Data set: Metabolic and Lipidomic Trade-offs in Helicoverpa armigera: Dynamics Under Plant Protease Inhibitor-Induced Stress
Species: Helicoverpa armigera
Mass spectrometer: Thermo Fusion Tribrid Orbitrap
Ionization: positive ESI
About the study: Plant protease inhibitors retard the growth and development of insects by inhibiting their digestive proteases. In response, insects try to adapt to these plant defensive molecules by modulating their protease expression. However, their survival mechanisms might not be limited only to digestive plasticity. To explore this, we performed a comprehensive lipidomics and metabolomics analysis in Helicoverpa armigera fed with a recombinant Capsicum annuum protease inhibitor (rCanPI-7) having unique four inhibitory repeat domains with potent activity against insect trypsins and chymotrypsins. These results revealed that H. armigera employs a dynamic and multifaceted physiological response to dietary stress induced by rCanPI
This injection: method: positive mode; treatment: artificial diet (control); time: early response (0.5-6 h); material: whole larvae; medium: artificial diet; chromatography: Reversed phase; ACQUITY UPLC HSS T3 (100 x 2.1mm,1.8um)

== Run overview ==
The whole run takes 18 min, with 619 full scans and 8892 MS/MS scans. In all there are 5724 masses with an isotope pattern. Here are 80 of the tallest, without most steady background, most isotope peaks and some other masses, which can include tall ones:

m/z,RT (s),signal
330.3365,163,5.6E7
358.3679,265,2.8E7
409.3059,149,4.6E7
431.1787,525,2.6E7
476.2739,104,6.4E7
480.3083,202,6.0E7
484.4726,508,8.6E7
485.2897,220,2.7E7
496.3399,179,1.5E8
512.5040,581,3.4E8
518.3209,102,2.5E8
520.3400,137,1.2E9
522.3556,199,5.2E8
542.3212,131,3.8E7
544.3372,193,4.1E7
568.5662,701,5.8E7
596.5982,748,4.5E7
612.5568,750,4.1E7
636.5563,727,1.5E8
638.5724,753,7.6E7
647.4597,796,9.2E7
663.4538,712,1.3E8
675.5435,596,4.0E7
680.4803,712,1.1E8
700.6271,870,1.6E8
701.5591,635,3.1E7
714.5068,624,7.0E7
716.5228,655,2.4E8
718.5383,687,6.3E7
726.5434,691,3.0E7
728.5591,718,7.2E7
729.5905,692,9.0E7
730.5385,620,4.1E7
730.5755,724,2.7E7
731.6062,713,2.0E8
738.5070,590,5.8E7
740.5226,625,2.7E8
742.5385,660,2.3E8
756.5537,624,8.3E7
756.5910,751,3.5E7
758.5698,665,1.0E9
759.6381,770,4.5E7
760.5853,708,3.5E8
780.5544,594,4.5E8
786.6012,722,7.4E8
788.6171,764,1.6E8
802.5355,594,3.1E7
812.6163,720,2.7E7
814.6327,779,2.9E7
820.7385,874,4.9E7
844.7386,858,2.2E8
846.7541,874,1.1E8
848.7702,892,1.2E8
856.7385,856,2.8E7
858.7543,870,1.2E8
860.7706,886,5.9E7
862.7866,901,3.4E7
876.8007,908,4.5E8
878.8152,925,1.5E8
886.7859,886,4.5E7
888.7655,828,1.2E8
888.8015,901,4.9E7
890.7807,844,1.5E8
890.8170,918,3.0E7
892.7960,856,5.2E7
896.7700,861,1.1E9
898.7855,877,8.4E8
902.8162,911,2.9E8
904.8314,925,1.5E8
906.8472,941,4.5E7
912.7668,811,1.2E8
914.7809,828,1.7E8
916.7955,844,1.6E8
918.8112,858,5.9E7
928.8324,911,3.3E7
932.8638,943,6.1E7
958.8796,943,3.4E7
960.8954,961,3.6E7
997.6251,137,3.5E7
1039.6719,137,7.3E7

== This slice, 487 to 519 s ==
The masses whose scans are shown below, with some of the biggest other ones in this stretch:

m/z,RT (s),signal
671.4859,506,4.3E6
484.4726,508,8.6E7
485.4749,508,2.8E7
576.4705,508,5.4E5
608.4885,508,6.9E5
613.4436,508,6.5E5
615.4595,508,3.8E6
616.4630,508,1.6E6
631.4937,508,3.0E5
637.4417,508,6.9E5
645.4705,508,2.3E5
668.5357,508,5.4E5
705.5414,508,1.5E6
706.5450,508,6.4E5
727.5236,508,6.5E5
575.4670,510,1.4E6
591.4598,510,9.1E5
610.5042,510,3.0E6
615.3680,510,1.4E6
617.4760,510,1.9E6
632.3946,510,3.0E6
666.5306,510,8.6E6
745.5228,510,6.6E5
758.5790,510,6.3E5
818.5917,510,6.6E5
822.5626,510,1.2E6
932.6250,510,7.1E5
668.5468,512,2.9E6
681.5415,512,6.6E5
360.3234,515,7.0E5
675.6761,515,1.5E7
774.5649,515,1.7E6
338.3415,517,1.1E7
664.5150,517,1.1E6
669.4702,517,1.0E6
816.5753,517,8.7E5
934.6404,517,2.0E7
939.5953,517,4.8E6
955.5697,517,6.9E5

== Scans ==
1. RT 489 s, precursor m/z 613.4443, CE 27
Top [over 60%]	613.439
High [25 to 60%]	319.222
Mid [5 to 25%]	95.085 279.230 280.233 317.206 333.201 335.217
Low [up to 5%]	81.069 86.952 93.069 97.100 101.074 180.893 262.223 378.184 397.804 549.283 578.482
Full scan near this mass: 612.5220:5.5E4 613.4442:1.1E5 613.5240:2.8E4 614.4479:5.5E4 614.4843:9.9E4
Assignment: By mass alone: 97.100 C7H13+, 95.085 C7H11+, 93.069 C7H9+, 81.069 C6H9+.

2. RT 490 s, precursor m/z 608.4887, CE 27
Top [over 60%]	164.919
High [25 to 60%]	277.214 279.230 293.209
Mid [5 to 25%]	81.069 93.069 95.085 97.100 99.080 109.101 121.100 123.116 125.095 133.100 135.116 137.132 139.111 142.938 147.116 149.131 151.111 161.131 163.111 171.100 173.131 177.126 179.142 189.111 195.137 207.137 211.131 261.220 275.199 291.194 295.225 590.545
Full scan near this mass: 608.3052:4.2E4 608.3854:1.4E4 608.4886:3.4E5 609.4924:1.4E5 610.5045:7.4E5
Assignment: By mass alone: 173.131 C13H17+, 171.100 C9H15O3+, 163.111 C11H15O+, 161.131 C12H17+, 151.111 C10H15O+, 149.131 C11H17+, 147.116 C11H15+, 139.111 C9H15O+, 137.132 C10H17+, 135.116 C10H15+, 133.100 C10H13+, 125.095 C8H13O+, 123.116 C9H15+, 121.100 C9H13+, 109.101 C8H13+, 99.080 C6H11O+, 97.100 C7H13+, 95.085 C7H11+, 93.069 C7H9+, 81.069 C6H9+.

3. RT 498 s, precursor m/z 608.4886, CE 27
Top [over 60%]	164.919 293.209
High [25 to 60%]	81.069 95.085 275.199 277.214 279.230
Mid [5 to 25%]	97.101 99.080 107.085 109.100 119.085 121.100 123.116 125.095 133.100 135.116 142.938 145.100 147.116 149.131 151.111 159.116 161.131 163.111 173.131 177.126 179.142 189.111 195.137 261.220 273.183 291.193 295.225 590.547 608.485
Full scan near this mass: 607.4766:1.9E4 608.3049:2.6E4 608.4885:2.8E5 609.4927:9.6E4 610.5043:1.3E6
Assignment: By mass alone: 173.131 C13H17+, 163.111 C11H15O+, 161.131 C12H17+, 159.116 C12H15+, 151.111 C10H15O+, 149.131 C11H17+, 147.116 C11H15+, 145.100 C11H13+, 135.116 C10H15+, 133.100 C10H13+, 125.095 C8H13O+, 123.116 C9H15+, 121.100 C9H13+, 119.085 C9H11+, 109.100 C8H13+, 107.085 C8H11+, 99.080 C6H11O+, 97.101 C7H13+, 95.085 C7H11+, 81.069 C6H9+.

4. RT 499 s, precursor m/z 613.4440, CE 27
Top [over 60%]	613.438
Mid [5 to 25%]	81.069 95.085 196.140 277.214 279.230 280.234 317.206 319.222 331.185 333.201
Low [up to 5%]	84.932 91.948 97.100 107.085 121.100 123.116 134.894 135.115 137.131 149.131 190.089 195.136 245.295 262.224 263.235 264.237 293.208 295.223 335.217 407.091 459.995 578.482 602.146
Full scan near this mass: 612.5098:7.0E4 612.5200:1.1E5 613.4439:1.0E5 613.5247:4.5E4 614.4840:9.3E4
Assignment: Best ion formula, uncertain: C36H62NaO6+.
Fragment ions:
- 613.438 C36H62NaO6+ precursor
- 335.217 C18H32NaO4+
- 333.201 C18H30NaO4+
- 331.185 C18H28NaO4+
- 319.222 C18H32NaO3+
- 317.206 C18H30NaO3+
- 295.223 C16H32NaO3+
- 293.208 C16H30NaO3+
- 279.230 C18H31O2+
- 277.214 C18H29O2+
- 263.235 C18H31O+
- 195.136 C12H19O2+
- 149.131 C11H17+
- 137.131 C10H17+
- 135.115 C10H15+
- 123.116 C9H15+
- 121.100 C9H13+
- 107.085 C8H11+
- 97.100 C7H13+
- 95.085 C7H11+
- 81.069 C6H9+
Possible structures for C36H62O6 [M+Na]+ (probability):
- CCCCC=CCCC=CCCCCCCCC(=O)OOOOC(=O)CCCCCCCC=CCCC=CCCCC: 12%
- CCCCCC1OC1CC=CCCCCCCCC(=O)OOC(=O)CCCCCCCC=CCC1OC1CCCCC (in silico): 8%
- other: 80%

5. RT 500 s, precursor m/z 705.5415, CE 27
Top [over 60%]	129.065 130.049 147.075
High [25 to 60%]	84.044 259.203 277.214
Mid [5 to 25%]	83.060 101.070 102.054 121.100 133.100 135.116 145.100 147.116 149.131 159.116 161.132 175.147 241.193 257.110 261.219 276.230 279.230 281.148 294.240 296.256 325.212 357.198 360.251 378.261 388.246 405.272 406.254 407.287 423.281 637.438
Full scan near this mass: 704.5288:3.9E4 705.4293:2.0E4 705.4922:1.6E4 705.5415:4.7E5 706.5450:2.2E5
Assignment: By mass alone: 161.132 C12H17+, 159.116 C12H15+, 149.131 C11H17+, 147.116 C11H15+, 147.075 C5H11N2O3+, 145.100 C11H13+, 135.116 C10H15+, 133.100 C10H13+, 130.049 C5H8NO3+, 129.065 C5H9N2O2+, 121.100 C9H13+, 102.054 C4H8NO2+, 101.070 C4H9N2O+, 84.044 C4H6NO+, 83.060 C4H7N2+. Often a marker: 84.044 (glutamate or glutamine fragment); isomers are possible.

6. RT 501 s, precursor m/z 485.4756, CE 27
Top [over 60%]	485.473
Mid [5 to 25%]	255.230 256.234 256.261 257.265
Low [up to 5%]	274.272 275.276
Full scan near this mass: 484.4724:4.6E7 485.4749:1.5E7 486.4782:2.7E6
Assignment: The ion is C30H62NO3+. What was isolated is the M+1 isotope of that ion.

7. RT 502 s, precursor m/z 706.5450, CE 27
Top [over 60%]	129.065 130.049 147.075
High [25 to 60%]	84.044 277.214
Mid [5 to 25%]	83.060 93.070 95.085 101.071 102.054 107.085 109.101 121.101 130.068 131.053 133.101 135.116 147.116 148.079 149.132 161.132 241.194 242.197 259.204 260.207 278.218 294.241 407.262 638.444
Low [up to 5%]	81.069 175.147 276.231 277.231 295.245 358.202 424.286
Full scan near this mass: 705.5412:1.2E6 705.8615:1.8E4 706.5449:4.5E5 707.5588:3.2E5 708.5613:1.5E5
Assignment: By mass alone: 161.132 C12H17+, 149.132 C11H17+, 147.116 C11H15+, 147.075 C5H11N2O3+, 135.116 C10H15+, 133.101 C10H13+, 130.049 C5H8NO3+, 129.065 C5H9N2O2+, 121.101 C9H13+, 109.101 C8H13+, 107.085 C8H11+, 102.054 C4H8NO2+, 101.071 C4H9N2O+, 95.085 C7H11+, 93.070 C7H9+, 84.044 C4H6NO+, 83.060 C4H7N2+. Often a marker: 84.044 (glutamate or glutamine fragment); isomers are possible.

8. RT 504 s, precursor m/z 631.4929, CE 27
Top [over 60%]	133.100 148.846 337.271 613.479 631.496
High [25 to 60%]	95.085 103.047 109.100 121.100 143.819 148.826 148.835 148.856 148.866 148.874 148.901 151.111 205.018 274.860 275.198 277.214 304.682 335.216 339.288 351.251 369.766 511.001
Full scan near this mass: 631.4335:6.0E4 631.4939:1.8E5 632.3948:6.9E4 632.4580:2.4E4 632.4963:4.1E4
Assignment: Best ion formula, uncertain: C39H67O6+.
Fragment ions:
- 631.496 C39H67O6+ precursor
- 613.479 C39H65O5+ loss of H2O
- 351.251 C21H35O4+
- 339.288 C21H39O3+
- 337.271 C21H37O3+
- 277.214 C18H29O2+
- 275.198 C18H27O2+
- 151.111 C10H15O+
- 133.100 C10H13+
- 121.100 C9H13+
- 109.100 C8H13+
- 95.085 C7H11+

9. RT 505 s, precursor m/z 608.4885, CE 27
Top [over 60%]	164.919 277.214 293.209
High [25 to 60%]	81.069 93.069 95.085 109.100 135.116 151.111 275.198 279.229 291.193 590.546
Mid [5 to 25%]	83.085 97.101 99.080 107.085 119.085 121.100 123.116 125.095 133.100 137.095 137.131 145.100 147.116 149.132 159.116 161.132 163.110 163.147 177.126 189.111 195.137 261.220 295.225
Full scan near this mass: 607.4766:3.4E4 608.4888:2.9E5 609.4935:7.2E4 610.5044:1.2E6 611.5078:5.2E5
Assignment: Comes out with scan 4, and the two masses fit one molecule, C36H62O6, as [M+Na]+ there and [M+NH4]+ here. Going by this scan only: Best ion formula, uncertain: C34H67NNaO6+. Another ion of the same compound would help confirm this.
Fragment ions:
- 295.225 C18H31O3+
- 293.209 C18H29O3+
- 291.193 C18H27O3+
- 279.229 C18H31O2+
- 277.214 C18H29O2+
- 275.198 C18H27O2+
- 261.220 C18H29O+
- 195.137 C12H19O2+
- 189.111 C9H17O4+
- 177.126 C12H17O+
- 163.147 C12H19+
- 163.110 C11H15O+
- 161.132 C12H17+
- 159.116 C12H15+
- 151.111 C10H15O+
- 149.132 C11H17+
- 147.116 C11H15+
- 145.100 C11H13+
- 137.131 C10H17+
- 137.095 C9H13O+
- 135.116 C10H15+
- 133.100 C10H13+
- 125.095 C8H13O+
- 123.116 C9H15+
- 121.100 C9H13+
- 119.085 C9H11+
- 109.100 C8H13+
- 107.085 C8H11+
- 99.080 C6H11O+
- 97.101 C7H13+
- 95.085 C7H11+
- 93.069 C7H9+
- 83.085 C6H11+
- 81.069 C6H9+

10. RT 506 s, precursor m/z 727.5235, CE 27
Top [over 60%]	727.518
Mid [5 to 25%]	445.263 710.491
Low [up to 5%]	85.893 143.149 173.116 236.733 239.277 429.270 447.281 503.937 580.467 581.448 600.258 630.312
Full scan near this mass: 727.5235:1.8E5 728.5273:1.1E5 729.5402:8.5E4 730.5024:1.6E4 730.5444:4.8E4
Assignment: Best ion formula, uncertain: C41H72N2NaO7+.
Fragment ions:
- 727.518 C41H72N2NaO7+ precursor
- 710.491 C41H69NNaO7+ loss of NH3
- 445.263 C23H38N2NaO5+
- 429.270 C23H38N2NaO4+
- 173.116 C9H17O3+

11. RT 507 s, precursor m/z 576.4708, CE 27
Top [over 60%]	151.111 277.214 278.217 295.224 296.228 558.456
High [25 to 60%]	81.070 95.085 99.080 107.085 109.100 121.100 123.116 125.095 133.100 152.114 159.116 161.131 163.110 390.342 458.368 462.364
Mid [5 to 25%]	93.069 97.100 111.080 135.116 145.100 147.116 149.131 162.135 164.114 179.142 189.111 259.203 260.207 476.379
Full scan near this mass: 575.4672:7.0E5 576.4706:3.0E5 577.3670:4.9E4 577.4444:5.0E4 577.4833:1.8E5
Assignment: Best ion formula, uncertain: C36H63O5+. What was isolated is the M+1 isotope of that ion.

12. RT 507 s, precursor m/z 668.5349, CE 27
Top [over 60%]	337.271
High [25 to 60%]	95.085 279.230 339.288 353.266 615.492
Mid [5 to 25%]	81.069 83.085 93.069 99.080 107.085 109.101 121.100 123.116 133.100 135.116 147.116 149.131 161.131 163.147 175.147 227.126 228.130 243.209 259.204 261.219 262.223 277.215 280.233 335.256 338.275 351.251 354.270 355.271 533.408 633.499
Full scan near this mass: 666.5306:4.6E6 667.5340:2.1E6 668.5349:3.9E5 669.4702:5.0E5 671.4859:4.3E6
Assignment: By mass alone: 163.147 C12H19+, 161.131 C12H17+, 149.131 C11H17+, 147.116 C11H15+, 135.116 C10H15+, 133.100 C10H13+, 123.116 C9H15+, 121.100 C9H13+, 109.101 C8H13+, 107.085 C8H11+, 99.080 C6H11O+, 95.085 C7H11+, 93.069 C7H9+, 83.085 C6H11+, 81.069 C6H9+. Candidate ion formulas, none certain: C41H70N3O4+, score 0.14.

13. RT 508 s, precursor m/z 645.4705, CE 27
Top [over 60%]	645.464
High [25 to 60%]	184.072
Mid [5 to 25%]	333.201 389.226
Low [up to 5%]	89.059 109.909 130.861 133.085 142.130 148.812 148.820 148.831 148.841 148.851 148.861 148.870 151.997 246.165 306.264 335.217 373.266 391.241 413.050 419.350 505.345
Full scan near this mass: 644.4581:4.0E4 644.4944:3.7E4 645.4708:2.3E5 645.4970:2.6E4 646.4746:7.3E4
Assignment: By mass alone: 133.085 C6H13O3+, 89.059 C4H9O2+.

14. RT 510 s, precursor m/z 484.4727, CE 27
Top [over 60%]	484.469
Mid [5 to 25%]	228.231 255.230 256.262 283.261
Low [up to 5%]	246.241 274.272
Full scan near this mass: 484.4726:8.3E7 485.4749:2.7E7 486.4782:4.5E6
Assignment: Best ion formula, uncertain: C30H62NO3+.
Fragment ions:
- 484.469 C30H62NO3+ precursor
- 283.261 C18H35O2+
- 256.262 C16H34NO+
- 255.230 C16H31O2+
- 228.231 C14H30NO+

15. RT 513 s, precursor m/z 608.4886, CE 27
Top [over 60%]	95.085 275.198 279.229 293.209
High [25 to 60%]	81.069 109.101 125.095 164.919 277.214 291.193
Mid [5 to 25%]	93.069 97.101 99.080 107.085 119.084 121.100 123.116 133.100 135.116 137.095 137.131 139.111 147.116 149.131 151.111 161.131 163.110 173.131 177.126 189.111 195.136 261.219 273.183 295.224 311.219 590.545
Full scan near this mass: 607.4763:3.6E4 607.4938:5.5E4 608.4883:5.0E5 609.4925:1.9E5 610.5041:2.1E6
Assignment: This mass peaks at the same time as that of scan 4, and the two masses fit one molecule, C36H62O6, as [M+Na]+ there and [M+NH4]+ here. Without that clue: Best ion formula, uncertain: C34H67NNaO6+. Another ion of the same compound would help confirm this.
Fragment ions:
- 311.219 C18H31O4+
- 295.224 C18H31O3+
- 293.209 C18H29O3+
- 291.193 C18H27O3+
- 279.229 C18H31O2+
- 277.214 C18H29O2+
- 275.198 C18H27O2+
- 273.183 C18H25O2+
- 261.219 C18H29O+
- 195.136 C12H19O2+
- 189.111 C9H17O4+
- 177.126 C12H17O+
- 173.131 C13H17+
- 163.110 C11H15O+
- 161.131 C12H17+
- 151.111 C10H15O+
- 149.131 C11H17+
- 147.116 C11H15+
- 139.111 C9H15O+
- 137.131 C10H17+
- 137.095 C9H13O+
- 135.116 C10H15+
- 133.100 C10H13+
- 125.095 C8H13O+
- 123.116 C9H15+
- 121.100 C9H13+
- 119.084 C9H11+
- 109.101 C8H13+
- 107.085 C8H11+
- 99.080 C6H11O+
- 97.101 C7H13+
- 95.085 C7H11+
- 93.069 C7H9+
- 81.069 C6H9+

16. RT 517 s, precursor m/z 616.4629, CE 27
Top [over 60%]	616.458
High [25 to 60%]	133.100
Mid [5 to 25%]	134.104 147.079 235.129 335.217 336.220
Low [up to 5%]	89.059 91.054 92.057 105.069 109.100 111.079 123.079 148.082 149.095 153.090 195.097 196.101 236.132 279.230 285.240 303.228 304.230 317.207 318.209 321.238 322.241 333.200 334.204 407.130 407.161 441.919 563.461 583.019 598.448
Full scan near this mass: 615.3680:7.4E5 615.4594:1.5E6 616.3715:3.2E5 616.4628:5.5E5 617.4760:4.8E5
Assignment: C36H64NaO6+; most likely C36H64O6 as [M+Na]+. No structure assigned. Likely class: Fatty Acyls. What was isolated is the M+1 isotope of that ion.

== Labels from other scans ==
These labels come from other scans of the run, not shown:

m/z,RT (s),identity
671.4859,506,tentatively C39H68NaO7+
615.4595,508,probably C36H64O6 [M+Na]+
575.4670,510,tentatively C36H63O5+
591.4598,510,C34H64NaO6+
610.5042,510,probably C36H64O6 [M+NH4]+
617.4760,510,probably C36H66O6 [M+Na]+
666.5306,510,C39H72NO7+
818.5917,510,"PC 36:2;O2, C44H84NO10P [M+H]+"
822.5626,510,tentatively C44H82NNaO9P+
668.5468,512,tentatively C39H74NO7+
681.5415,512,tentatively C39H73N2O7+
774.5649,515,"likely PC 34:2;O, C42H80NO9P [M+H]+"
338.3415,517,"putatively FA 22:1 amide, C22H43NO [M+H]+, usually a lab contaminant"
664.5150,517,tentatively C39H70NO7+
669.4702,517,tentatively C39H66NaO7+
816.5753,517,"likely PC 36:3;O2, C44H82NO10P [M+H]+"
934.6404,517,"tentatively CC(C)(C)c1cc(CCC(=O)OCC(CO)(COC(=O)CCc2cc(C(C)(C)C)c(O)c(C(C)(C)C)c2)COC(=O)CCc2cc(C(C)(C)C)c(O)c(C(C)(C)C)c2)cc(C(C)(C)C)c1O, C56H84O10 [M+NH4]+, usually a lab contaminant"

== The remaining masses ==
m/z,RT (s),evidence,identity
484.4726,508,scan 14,tentatively C30H62NO3+
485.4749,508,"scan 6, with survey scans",probably an isotope peak of 484.4726
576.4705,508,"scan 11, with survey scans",probably an isotope peak of 575.4670
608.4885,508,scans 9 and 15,tentatively C34H67NNaO6+
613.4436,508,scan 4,tentatively C36H62NaO6+
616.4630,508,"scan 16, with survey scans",probably an isotope peak of 615.4595
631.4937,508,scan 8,tentatively C39H67O6+
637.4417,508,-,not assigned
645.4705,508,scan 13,not assigned
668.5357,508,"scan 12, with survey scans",probably an isotope peak of 666.5306
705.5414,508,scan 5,not assigned
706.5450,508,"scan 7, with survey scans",probably an isotope peak of 705.5414
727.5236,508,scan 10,tentatively C41H72N2NaO7+
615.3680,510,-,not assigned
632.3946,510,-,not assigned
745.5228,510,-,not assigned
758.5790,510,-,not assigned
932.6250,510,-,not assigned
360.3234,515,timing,"probably [M+Na]+ of the molecule that gives 338.3415 (putatively FA 22:1 amide), usually a lab contaminant"
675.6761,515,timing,"probably [2M+H]+ of the molecule that gives 338.3415 (putatively FA 22:1 amide), usually a lab contaminant"
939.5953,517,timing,"probably [M+Na]+ of the molecule that gives 934.6404 (C56H84O10), usually a lab contaminant"
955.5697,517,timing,"probably [M+K]+ of the molecule that gives 934.6404 (C56H84O10), usually a lab contaminant"

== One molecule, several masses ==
- At 517 s, 3 masses probably come from one molecule, putatively FA 22:1 amide (C22H43NO), usually a lab contaminant: 338.3415 [M+H]+, 360.3234 [M+Na]+ and 675.6761 [2M+H]+.
- At 517 s, 3 masses probably come from one molecule, tentatively CC(C)(C)c1cc(CCC(=O)OCC(CO)(COC(=O)CCc2cc(C(C)(C)C)c(O)c(C(C)(C)C)c2)COC(=O)CCc2cc(C(C)(C)C)c(O)c(C(C)(C)C)c2)cc(C(C)(C)C)c1O (C56H84O10), usually a lab contaminant: 934.6404 [M+NH4]+, 939.5953 [M+Na]+ and 955.5697 [M+K]+.